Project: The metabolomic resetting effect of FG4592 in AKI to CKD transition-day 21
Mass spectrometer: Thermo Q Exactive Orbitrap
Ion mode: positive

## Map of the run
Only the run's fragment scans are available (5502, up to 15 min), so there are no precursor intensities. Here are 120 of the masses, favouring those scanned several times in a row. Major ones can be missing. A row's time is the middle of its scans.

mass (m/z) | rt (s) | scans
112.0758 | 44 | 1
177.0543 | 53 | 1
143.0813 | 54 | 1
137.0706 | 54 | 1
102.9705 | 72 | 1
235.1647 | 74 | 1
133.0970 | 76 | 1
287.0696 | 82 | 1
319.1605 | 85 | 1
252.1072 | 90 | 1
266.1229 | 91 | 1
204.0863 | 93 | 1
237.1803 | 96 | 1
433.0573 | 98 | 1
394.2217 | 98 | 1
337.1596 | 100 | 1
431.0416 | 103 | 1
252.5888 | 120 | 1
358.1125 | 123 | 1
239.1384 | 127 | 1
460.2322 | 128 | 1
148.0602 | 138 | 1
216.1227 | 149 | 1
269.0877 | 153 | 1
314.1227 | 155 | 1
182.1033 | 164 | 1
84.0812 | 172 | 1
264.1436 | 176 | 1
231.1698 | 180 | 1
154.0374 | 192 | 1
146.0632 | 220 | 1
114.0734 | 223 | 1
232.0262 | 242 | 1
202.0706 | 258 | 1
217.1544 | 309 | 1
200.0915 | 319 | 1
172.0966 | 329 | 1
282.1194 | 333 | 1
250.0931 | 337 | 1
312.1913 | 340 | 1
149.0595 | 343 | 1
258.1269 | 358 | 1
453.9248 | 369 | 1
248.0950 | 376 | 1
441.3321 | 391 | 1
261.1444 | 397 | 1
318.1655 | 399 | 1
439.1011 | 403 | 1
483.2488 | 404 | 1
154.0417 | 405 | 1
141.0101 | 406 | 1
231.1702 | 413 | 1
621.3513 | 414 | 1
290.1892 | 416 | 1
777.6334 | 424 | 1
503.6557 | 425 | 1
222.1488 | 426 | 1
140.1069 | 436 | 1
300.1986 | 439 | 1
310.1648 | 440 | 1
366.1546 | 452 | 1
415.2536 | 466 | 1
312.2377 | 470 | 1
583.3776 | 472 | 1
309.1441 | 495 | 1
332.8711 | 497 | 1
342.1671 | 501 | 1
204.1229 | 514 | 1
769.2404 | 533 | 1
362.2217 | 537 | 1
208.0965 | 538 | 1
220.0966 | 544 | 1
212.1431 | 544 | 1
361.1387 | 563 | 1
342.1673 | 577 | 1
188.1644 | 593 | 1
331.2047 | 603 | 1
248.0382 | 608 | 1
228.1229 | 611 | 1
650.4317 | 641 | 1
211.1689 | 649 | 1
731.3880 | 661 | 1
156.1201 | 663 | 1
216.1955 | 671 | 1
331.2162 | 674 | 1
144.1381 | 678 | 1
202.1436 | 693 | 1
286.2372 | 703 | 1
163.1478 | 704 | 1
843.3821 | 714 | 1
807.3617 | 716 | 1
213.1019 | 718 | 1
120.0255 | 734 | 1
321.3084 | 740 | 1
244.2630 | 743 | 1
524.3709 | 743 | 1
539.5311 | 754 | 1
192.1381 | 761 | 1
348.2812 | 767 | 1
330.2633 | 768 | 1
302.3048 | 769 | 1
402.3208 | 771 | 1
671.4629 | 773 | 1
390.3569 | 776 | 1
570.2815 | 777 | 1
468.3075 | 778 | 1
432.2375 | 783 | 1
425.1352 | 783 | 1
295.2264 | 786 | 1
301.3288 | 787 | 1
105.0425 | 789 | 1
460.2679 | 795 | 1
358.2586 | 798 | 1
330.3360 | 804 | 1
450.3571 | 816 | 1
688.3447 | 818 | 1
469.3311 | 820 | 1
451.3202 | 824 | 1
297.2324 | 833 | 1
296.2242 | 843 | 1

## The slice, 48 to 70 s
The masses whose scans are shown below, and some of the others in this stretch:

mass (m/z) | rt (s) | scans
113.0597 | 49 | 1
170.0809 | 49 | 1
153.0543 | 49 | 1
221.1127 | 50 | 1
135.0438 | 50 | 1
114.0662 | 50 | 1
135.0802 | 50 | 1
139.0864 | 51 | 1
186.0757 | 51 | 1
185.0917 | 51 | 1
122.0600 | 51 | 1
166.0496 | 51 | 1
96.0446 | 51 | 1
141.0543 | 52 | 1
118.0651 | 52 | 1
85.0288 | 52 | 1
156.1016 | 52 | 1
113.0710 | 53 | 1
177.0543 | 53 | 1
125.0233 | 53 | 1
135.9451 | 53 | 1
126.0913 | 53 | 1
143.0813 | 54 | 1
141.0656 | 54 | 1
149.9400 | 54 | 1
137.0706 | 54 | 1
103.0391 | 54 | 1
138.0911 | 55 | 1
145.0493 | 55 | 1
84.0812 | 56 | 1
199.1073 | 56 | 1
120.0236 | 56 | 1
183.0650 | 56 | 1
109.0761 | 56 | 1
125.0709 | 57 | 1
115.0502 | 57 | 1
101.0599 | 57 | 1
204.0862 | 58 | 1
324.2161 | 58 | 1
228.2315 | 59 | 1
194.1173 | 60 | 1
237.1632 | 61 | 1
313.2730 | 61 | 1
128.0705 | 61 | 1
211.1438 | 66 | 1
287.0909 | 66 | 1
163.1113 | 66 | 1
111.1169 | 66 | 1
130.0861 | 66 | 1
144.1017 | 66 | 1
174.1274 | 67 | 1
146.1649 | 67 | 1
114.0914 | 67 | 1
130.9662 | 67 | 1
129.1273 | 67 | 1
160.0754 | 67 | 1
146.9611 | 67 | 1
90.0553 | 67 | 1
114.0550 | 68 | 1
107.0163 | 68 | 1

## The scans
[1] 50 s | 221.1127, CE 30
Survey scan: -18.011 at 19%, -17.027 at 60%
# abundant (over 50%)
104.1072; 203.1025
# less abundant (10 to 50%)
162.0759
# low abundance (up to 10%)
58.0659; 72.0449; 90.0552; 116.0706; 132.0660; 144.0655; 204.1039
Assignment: Likely formula C8H16N2O5 ([M+H]+, ion C8H17N2O5+). (p = 0.85).
Structure candidates for C8H16N2O5 [M+H]+, most likely first:
0.08 5-amino-2-(2,3-dihydroxypropylamino)-5-oxopentanoic acid, NC(=O)CCC(NCC(O)CO)C(=O)O
0.06 CC(NC(CCC(N)=O)C(=O)O)C(O)O
0.86 none of these
Annotated peaks:
203.1025 C8H15N2O4+ loss of H2O
162.0759 C6H12NO4+ loss of C2H5NO
144.0655 C6H10NO3+ loss of C2H7NO2
132.0660 C5H10NO3+ loss of C3H7NO2
116.0706 C5H10NO2+
104.1072 C5H14NO+
90.0552 C3H8NO2+
72.0449 C3H6NO+
58.0659 C3H8N+

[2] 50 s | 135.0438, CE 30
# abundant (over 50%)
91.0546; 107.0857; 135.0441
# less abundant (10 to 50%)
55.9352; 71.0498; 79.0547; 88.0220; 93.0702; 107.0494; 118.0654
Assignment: Ion formula C8H7O2+; adduct and structure open. The spectrum may be mixed.

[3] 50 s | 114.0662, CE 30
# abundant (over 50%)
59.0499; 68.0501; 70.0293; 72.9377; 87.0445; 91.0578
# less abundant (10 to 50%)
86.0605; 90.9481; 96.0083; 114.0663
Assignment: Best ion formula, uncertain: C4H8N3O+. The call may need more than this one scan. The spectrum may be mixed.

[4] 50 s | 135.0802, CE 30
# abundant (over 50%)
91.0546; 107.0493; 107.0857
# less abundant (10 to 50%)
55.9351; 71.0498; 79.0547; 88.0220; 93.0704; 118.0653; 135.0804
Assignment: Ion formula C9H11O+; adduct and structure open. (p = 1.00).
Annotated peaks:
135.0804 C9H11O+ precursor
107.0857 C8H11+ loss of CO
107.0493 C7H7O+ loss of C2H4
93.0704 C7H9+ loss of C2H2O
91.0546 C7H7+ loss of C2H4O
79.0547 C6H7+ loss of C3H4O
71.0498 C4H7O+ loss of C5H4

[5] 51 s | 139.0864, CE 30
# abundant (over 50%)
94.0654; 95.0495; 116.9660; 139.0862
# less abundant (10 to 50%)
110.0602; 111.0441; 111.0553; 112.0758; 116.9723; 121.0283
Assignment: Best ion formula, uncertain: C7H11N2O+. (p = 0.78) The spectrum may be mixed.
Annotated peaks:
139.0862 C7H11N2O+ precursor
112.0758 C6H10NO+ loss of HCN
111.0553 C5H7N2O+ loss of C2H4
110.0602 C6H8NO+ loss of CH3N
95.0495 C6H7O+ loss of CH4N2
94.0654 C6H8N+ loss of CH3NO

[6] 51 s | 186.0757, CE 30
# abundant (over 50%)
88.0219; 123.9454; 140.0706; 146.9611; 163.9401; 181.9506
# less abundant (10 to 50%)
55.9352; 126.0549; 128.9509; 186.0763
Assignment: Best ion formula, uncertain: C8H12NO4+. Much of the strong signal is not assigned to this ion. The spectrum may be mixed.

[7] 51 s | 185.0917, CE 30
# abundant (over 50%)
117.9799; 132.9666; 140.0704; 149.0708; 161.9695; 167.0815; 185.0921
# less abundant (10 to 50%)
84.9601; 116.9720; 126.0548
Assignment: Best ion formula, uncertain: C8H13N2O3+. The spectrum may be mixed.

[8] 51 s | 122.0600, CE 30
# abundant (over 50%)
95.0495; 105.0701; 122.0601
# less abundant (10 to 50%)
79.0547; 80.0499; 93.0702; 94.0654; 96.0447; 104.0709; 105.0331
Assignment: Best ion formula, uncertain: C7H8NO+. (p = 0.81) The spectrum may be mixed.
Annotated peaks:
122.0601 C7H8NO+ precursor
105.0331 C7H5O+ loss of NH3
96.0447 C5H6NO+ loss of C2H2
95.0495 C6H7O+ loss of HCN
94.0654 C6H8N+ loss of CO
80.0499 C5H6N+ loss of C2H2O
79.0547 C6H7+ loss of HNCO

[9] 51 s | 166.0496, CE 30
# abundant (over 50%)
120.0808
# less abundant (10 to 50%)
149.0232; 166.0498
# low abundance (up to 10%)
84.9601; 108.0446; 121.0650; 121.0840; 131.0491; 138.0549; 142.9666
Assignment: Best ion formula, uncertain: C8H8NO3+. Much of the strong signal is not assigned to this ion. The spectrum may be mixed.

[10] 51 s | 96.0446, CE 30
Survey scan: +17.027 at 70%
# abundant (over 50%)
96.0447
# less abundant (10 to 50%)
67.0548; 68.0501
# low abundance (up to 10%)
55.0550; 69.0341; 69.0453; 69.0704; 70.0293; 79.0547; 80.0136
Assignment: Best ion formula, uncertain: C5H6NO+. (p = 0.57).
Annotated peaks:
96.0447 C5H6NO+ precursor
80.0136 C4H2NO+ loss of CH4
70.0293 C3H4NO+ loss of C2H2
69.0341 C4H5O+ loss of HCN
68.0501 C4H6N+ loss of CO

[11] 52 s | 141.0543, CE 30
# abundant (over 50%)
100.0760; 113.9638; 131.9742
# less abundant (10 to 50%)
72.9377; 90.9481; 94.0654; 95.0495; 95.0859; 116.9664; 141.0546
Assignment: By mass alone: 95.0495 C6H7O+. No formula scored well. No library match. The spectrum may be mixed.

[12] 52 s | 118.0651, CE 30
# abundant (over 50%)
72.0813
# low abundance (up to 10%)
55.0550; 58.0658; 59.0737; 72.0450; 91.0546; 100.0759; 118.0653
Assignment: Ion formula C8H8N+; adduct and structure open. The spectrum may be mixed.

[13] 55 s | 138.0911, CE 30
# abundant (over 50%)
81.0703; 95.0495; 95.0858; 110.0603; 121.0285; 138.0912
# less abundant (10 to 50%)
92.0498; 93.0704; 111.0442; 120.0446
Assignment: Ion formula C8H12NO+; adduct and structure open. (p = 0.93).
Structure candidates for C8H11NO [M+H]+, most likely first:
0.08 Tyramine, NCCc1ccc(O)cc1
0.03 4-Methoxybenzylamine, COc1ccc(CN)cc1
0.89 none of these
Annotated peaks:
138.0912 C8H12NO+ precursor
110.0603 C6H8NO+ loss of C2H4
95.0858 C7H11+ loss of HNCO
95.0495 C6H7O+ loss of C2H5N
93.0704 C7H9+ loss of CH3NO
92.0498 C6H6N+ loss of C2H6O
81.0703 C6H9+ loss of C2H3NO

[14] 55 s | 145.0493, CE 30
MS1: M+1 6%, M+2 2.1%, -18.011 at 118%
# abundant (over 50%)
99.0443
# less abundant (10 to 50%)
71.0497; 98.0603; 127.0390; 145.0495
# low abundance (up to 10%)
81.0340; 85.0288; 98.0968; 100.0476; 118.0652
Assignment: Ion formula C6H9O4+; adduct and structure open. (p = 1.00).
Annotated peaks:
145.0495 C6H9O4+ precursor
127.0390 C6H7O3+ loss of H2O
99.0443 C5H7O2+ loss of CH2O2
85.0288 C4H5O2+ loss of C2H4O2
81.0340 C5H5O+ loss of CH2O2 + H2O
71.0497 C4H7O+ loss of C2H2O3

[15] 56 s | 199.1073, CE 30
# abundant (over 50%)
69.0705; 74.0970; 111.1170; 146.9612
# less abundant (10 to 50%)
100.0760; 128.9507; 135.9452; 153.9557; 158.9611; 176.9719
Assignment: Ion formula C9H15N2O3+; adduct and structure open. (p = 0.90).
Annotated peaks:
111.1170 C8H15+ loss of CN2O3
100.0760 C5H10NO+ loss of C4H5NO2
74.0970 C4H12N+
69.0705 C5H9+

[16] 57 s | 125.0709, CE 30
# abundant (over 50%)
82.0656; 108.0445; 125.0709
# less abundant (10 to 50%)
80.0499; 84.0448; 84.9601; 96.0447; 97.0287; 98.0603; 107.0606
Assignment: Ion formula C6H9N2O+; adduct and structure open. (p = 0.94).
Annotated peaks:
125.0709 C6H9N2O+ precursor
108.0445 C6H6NO+ loss of NH3
107.0606 C6H7N2+ loss of H2O
98.0603 C5H8NO+ loss of HCN
96.0447 C5H6NO+ loss of CH3N
84.0448 C4H6NO+ loss of C2H3N
82.0656 C5H8N+ loss of HNCO
80.0499 C5H6N+ loss of CH3NO

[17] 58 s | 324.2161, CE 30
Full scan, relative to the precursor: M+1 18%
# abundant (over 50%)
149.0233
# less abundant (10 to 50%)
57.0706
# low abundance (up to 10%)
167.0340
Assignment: Likely formula C18H26O4 ([M+NH4]+, ion C18H30NO4+). (p = 0.96). Likely class: Benzene and substituted derivatives.
Annotated peaks:
149.0233 C8H5O3+
57.0706 C4H9+

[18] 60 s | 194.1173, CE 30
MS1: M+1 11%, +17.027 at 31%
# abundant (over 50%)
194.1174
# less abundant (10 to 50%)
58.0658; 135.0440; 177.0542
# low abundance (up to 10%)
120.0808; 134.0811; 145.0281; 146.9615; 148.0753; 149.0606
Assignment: Ion formula C11H16NO2+; adduct and structure open. (p = 0.97).
Structure candidates for C11H15NO2 [M+H]+, most likely first:
0.11 1,3-Benzodioxolylbutanamine, CCC(N)Cc1ccc2c(c1)OCO2
0.89 none of these
Annotated peaks:
194.1174 C11H16NO2+ precursor
149.0606 C9H9O2+ loss of C2H7N
148.0753 C9H10NO+ loss of C2H6O
135.0440 C8H7O2+ loss of C3H9N
120.0808 C8H10N+ loss of C3H6O2
58.0658 C3H8N+

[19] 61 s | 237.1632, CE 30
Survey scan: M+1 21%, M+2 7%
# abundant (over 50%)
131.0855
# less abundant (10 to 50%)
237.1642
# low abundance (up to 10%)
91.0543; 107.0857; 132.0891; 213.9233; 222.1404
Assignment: Ion formula C18H21+; adduct and structure open. (p = 0.99).
Annotated peaks:
237.1642 C18H21+ precursor
131.0855 C10H11+
107.0857 C8H11+
91.0543 C7H7+

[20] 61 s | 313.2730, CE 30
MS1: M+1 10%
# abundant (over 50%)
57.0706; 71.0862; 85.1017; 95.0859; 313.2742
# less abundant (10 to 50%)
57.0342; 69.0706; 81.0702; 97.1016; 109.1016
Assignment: [M+H-H2O]+ of MG 16:0, C19H38O4. (p = 0.91).
Annotated peaks:
313.2742 C19H37O3+ precursor
109.1016 C8H13+
97.1016 C7H13+
95.0859 C7H11+
85.1017 C6H13+
81.0702 C6H9+
71.0862 C5H11+
69.0706 C5H9+
57.0706 C4H9+
57.0342 C3H5O+

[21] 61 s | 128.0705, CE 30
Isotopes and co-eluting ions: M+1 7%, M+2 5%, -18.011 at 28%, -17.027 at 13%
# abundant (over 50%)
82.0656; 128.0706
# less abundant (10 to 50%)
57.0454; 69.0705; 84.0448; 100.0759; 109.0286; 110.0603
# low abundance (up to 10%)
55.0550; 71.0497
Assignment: Ion formula C6H10NO2+; adduct and structure open. (p = 1.00).
Annotated peaks:
128.0706 C6H10NO2+ precursor
110.0603 C6H8NO+ loss of H2O
100.0759 C5H10NO+ loss of CO
84.0448 C4H6NO+ loss of C2H4O
82.0656 C5H8N+ loss of CH2O2
71.0497 C4H7O+ loss of C2H3NO
69.0705 C5H9+ loss of CHNO2
55.0550 C4H7+ loss of C2H3NO2

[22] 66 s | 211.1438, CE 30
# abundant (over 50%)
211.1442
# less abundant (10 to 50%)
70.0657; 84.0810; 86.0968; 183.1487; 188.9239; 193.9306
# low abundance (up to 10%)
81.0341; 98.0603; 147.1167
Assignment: Ion formula C11H19N2O2+; adduct and structure open. (p = 0.98). Likely class: Carboxylic acids and derivatives.
Structure candidates for C11H18N2O2 [M+H]+, most likely first:
0.10 Cyclo(proline-leucine), CC(C)CC1NC(=O)C2CCCN2C1=O
0.90 none of these
Annotated peaks:
211.1442 C11H19N2O2+ precursor
183.1487 C10H19N2O+ loss of CO
98.0603 C5H8NO+
86.0968 C5H12N+
84.0810 C5H10N+
81.0341 C5H5O+
70.0657 C4H8N+

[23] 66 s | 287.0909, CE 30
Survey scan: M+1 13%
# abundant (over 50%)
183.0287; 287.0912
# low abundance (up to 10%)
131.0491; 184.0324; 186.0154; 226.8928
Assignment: Likely formula C16H14O5 ([M+H]+, ion C16H15O5+). (p = 0.97).
Annotated peaks:
287.0912 C16H15O5+ precursor
183.0287 C8H7O5+
131.0491 C9H7O+

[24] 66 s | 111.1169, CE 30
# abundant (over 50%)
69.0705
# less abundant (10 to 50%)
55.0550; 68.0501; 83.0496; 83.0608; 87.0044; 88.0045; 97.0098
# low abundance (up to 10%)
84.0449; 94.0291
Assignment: Ion formula C8H15+; adduct and structure open. (p = 0.92).
Annotated peaks:
69.0705 C5H9+ loss of C3H6
55.0550 C4H7+ loss of C4H8

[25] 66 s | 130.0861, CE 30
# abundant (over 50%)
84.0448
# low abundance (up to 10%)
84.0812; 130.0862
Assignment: Ion formula C6H12NO2+; adduct and structure open. (p = 1.00).
Annotated peaks:
130.0862 C6H12NO2+ precursor
84.0812 C5H10N+ loss of CH2O2
84.0448 C4H6NO+ loss of C2H6O

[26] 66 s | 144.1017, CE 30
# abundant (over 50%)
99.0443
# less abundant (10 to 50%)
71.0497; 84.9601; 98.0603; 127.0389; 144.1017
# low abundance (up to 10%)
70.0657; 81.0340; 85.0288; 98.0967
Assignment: Ion formula C7H14NO2+; adduct and structure open. (p = 0.99).
Annotated peaks:
144.1017 C7H14NO2+ precursor
99.0443 C5H7O2+ loss of C2H7N
98.0967 C6H12N+ loss of CH2O2
98.0603 C5H8NO+ loss of C2H6O
85.0288 C4H5O2+ loss of C3H9N
81.0340 C5H5O+
71.0497 C4H7O+ loss of C3H7NO
70.0657 C4H8N+ loss of C3H6O2

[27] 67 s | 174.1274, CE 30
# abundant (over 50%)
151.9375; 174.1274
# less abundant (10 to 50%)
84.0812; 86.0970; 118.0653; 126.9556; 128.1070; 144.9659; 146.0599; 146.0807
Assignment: Best ion formula, uncertain: C12H16N+. The spectrum may be mixed.

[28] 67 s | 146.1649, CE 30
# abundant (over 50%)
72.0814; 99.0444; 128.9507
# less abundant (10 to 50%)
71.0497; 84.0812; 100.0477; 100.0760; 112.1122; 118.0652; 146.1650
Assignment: Tentatively spermidine, NCCCCNCCCN or a related isomer (C7H19N3, [M+H]+). Much of the strong signal is not assigned to this ion. The spectrum may be mixed.

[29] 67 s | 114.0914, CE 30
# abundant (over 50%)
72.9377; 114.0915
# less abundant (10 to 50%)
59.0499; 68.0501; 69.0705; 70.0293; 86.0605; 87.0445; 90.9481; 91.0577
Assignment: Likely formula C6H11NO ([M+H]+, ion C6H12NO+). The spectrum may be mixed.

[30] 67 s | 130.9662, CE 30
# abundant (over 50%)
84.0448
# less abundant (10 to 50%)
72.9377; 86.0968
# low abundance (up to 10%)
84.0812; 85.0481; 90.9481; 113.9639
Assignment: No formula scored well. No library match. The spectrum may be mixed.

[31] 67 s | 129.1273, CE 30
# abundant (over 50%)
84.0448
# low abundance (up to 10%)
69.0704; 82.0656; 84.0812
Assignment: Best ion formula, uncertain: C8H17O+. Much of the strong signal is not assigned to this ion. The spectrum may be mixed.

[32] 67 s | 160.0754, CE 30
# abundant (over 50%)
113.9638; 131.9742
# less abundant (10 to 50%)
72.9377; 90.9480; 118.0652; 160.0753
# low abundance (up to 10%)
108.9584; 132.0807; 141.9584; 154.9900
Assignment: Best ion formula, uncertain: C10H10NO+. This scan alone may not settle the call. Much of the strong signal is not assigned to this ion. The spectrum may be mixed.

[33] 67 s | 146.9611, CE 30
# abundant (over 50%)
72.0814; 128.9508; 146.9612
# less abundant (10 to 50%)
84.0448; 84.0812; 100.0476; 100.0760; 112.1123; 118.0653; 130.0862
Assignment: Neutral losses: H2O to 128.9508. No formula scored well. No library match. The spectrum may be mixed.

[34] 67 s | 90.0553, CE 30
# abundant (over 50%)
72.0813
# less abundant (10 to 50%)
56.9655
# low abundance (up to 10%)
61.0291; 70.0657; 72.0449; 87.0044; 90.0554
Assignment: Ion formula C3H8NO2+; adduct and structure open. Much of the strong signal is not assigned to this ion. The spectrum may be mixed.

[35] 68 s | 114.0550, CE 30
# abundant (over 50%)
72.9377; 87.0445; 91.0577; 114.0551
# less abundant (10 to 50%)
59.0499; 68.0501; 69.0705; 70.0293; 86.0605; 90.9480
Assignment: Best ion formula, uncertain: C5H8NO2+. The spectrum may be mixed.

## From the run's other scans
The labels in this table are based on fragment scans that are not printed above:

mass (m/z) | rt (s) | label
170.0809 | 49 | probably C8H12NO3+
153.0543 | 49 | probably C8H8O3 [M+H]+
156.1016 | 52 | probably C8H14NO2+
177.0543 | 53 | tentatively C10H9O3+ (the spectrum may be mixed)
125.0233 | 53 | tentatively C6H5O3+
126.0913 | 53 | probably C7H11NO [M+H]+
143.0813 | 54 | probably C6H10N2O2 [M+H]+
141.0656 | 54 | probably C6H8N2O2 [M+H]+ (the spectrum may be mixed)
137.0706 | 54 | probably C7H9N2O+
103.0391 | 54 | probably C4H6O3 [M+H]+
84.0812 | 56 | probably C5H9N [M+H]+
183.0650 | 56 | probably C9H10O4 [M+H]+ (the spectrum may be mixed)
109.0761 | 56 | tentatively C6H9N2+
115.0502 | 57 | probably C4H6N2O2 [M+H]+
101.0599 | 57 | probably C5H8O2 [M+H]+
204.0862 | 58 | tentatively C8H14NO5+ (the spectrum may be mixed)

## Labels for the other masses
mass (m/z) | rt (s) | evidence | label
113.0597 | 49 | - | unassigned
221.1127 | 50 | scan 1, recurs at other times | probably C8H16N2O5 [M+H]+ (perhaps background, or a peak's tail)
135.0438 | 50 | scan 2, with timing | probably [M+H-H2O]+ of the molecule that gives 153.0543 (C8H8O3)
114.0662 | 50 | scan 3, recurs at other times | tentatively C4H8N3O+ (the spectrum may be mixed) (perhaps background, or a peak's tail)
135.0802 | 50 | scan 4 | C9H11O+
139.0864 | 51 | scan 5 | tentatively C7H11N2O+ (the spectrum may be mixed)
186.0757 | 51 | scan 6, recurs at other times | tentatively C8H12NO4+ (the spectrum may be mixed) (perhaps background, or a peak's tail)
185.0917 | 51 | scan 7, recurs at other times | tentatively C8H13N2O3+ (the spectrum may be mixed) (perhaps background, or a peak's tail)
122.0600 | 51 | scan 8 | tentatively C7H8NO+ (the spectrum may be mixed)
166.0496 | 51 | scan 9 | tentatively C8H8NO3+ (the spectrum may be mixed)
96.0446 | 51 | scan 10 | tentatively C5H6NO+
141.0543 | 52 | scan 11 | unassigned
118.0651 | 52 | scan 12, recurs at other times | probably C8H8N+ (the spectrum may be mixed) (perhaps background, or a peak's tail)
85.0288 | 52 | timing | probably [M+H-H2O]+ of the molecule that gives 103.0391 (C4H6O3)
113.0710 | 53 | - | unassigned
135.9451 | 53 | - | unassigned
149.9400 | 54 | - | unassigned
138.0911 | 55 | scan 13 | C8H12NO+
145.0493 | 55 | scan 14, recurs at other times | C6H9O4+ (perhaps background, or a peak's tail)
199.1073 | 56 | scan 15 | C9H15N2O3+
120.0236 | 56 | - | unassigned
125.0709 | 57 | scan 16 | C6H9N2O+
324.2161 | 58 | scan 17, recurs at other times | probably C18H26O4 [M+NH4]+ (perhaps background, or a peak's tail)
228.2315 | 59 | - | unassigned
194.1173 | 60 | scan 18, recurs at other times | C11H16NO2+ (perhaps background, or a peak's tail)
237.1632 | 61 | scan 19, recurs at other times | C18H21+ (perhaps background, or a peak's tail)
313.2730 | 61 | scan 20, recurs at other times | MG 16:0, C19H38O4 [M+H-H2O]+ (perhaps background, or a peak's tail)
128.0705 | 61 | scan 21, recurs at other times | C6H10NO2+ (perhaps background, or a peak's tail)
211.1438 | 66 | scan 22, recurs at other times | C11H19N2O2+ (perhaps background, or a peak's tail)
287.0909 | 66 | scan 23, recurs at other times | probably C16H14O5 [M+H]+ (perhaps background, or a peak's tail)
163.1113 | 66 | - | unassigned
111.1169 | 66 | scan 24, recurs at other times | C8H15+ (perhaps background, or a peak's tail)
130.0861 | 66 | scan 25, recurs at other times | C6H12NO2+ (perhaps background, or a peak's tail)
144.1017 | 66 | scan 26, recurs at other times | C7H14NO2+ (perhaps background, or a peak's tail)
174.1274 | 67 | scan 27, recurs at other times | tentatively C12H16N+ (the spectrum may be mixed) (perhaps background, or a peak's tail)
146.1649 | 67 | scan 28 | tentatively spermidine or an isomer, C7H19N3 [M+H]+ (the spectrum may be mixed)
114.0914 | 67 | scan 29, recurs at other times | probably C6H11NO [M+H]+ (the spectrum may be mixed) (perhaps background, or a peak's tail)
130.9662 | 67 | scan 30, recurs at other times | unassigned (perhaps background, or a peak's tail)
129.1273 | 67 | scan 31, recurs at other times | tentatively C8H17O+ (the spectrum may be mixed) (perhaps background, or a peak's tail)
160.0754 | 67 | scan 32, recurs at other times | tentatively C10H10NO+ (the spectrum may be mixed) (perhaps background, or a peak's tail)
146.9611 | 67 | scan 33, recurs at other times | unassigned (perhaps background, or a peak's tail)
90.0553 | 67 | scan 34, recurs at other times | probably C3H8NO2+ (the spectrum may be mixed) (perhaps background, or a peak's tail)
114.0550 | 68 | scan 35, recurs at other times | tentatively C5H8NO2+ (the spectrum may be mixed) (perhaps background, or a peak's tail)
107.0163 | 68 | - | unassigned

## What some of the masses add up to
- At 49 s, 2 masses probably come from one molecule, C8H8O3: 153.0543 [M+H]+ and 135.0438 [M+H-H2O]+.
- At 54 s, 2 masses probably come from one molecule, C4H6O3: 103.0391 [M+H]+ and 85.0288 [M+H-H2O]+.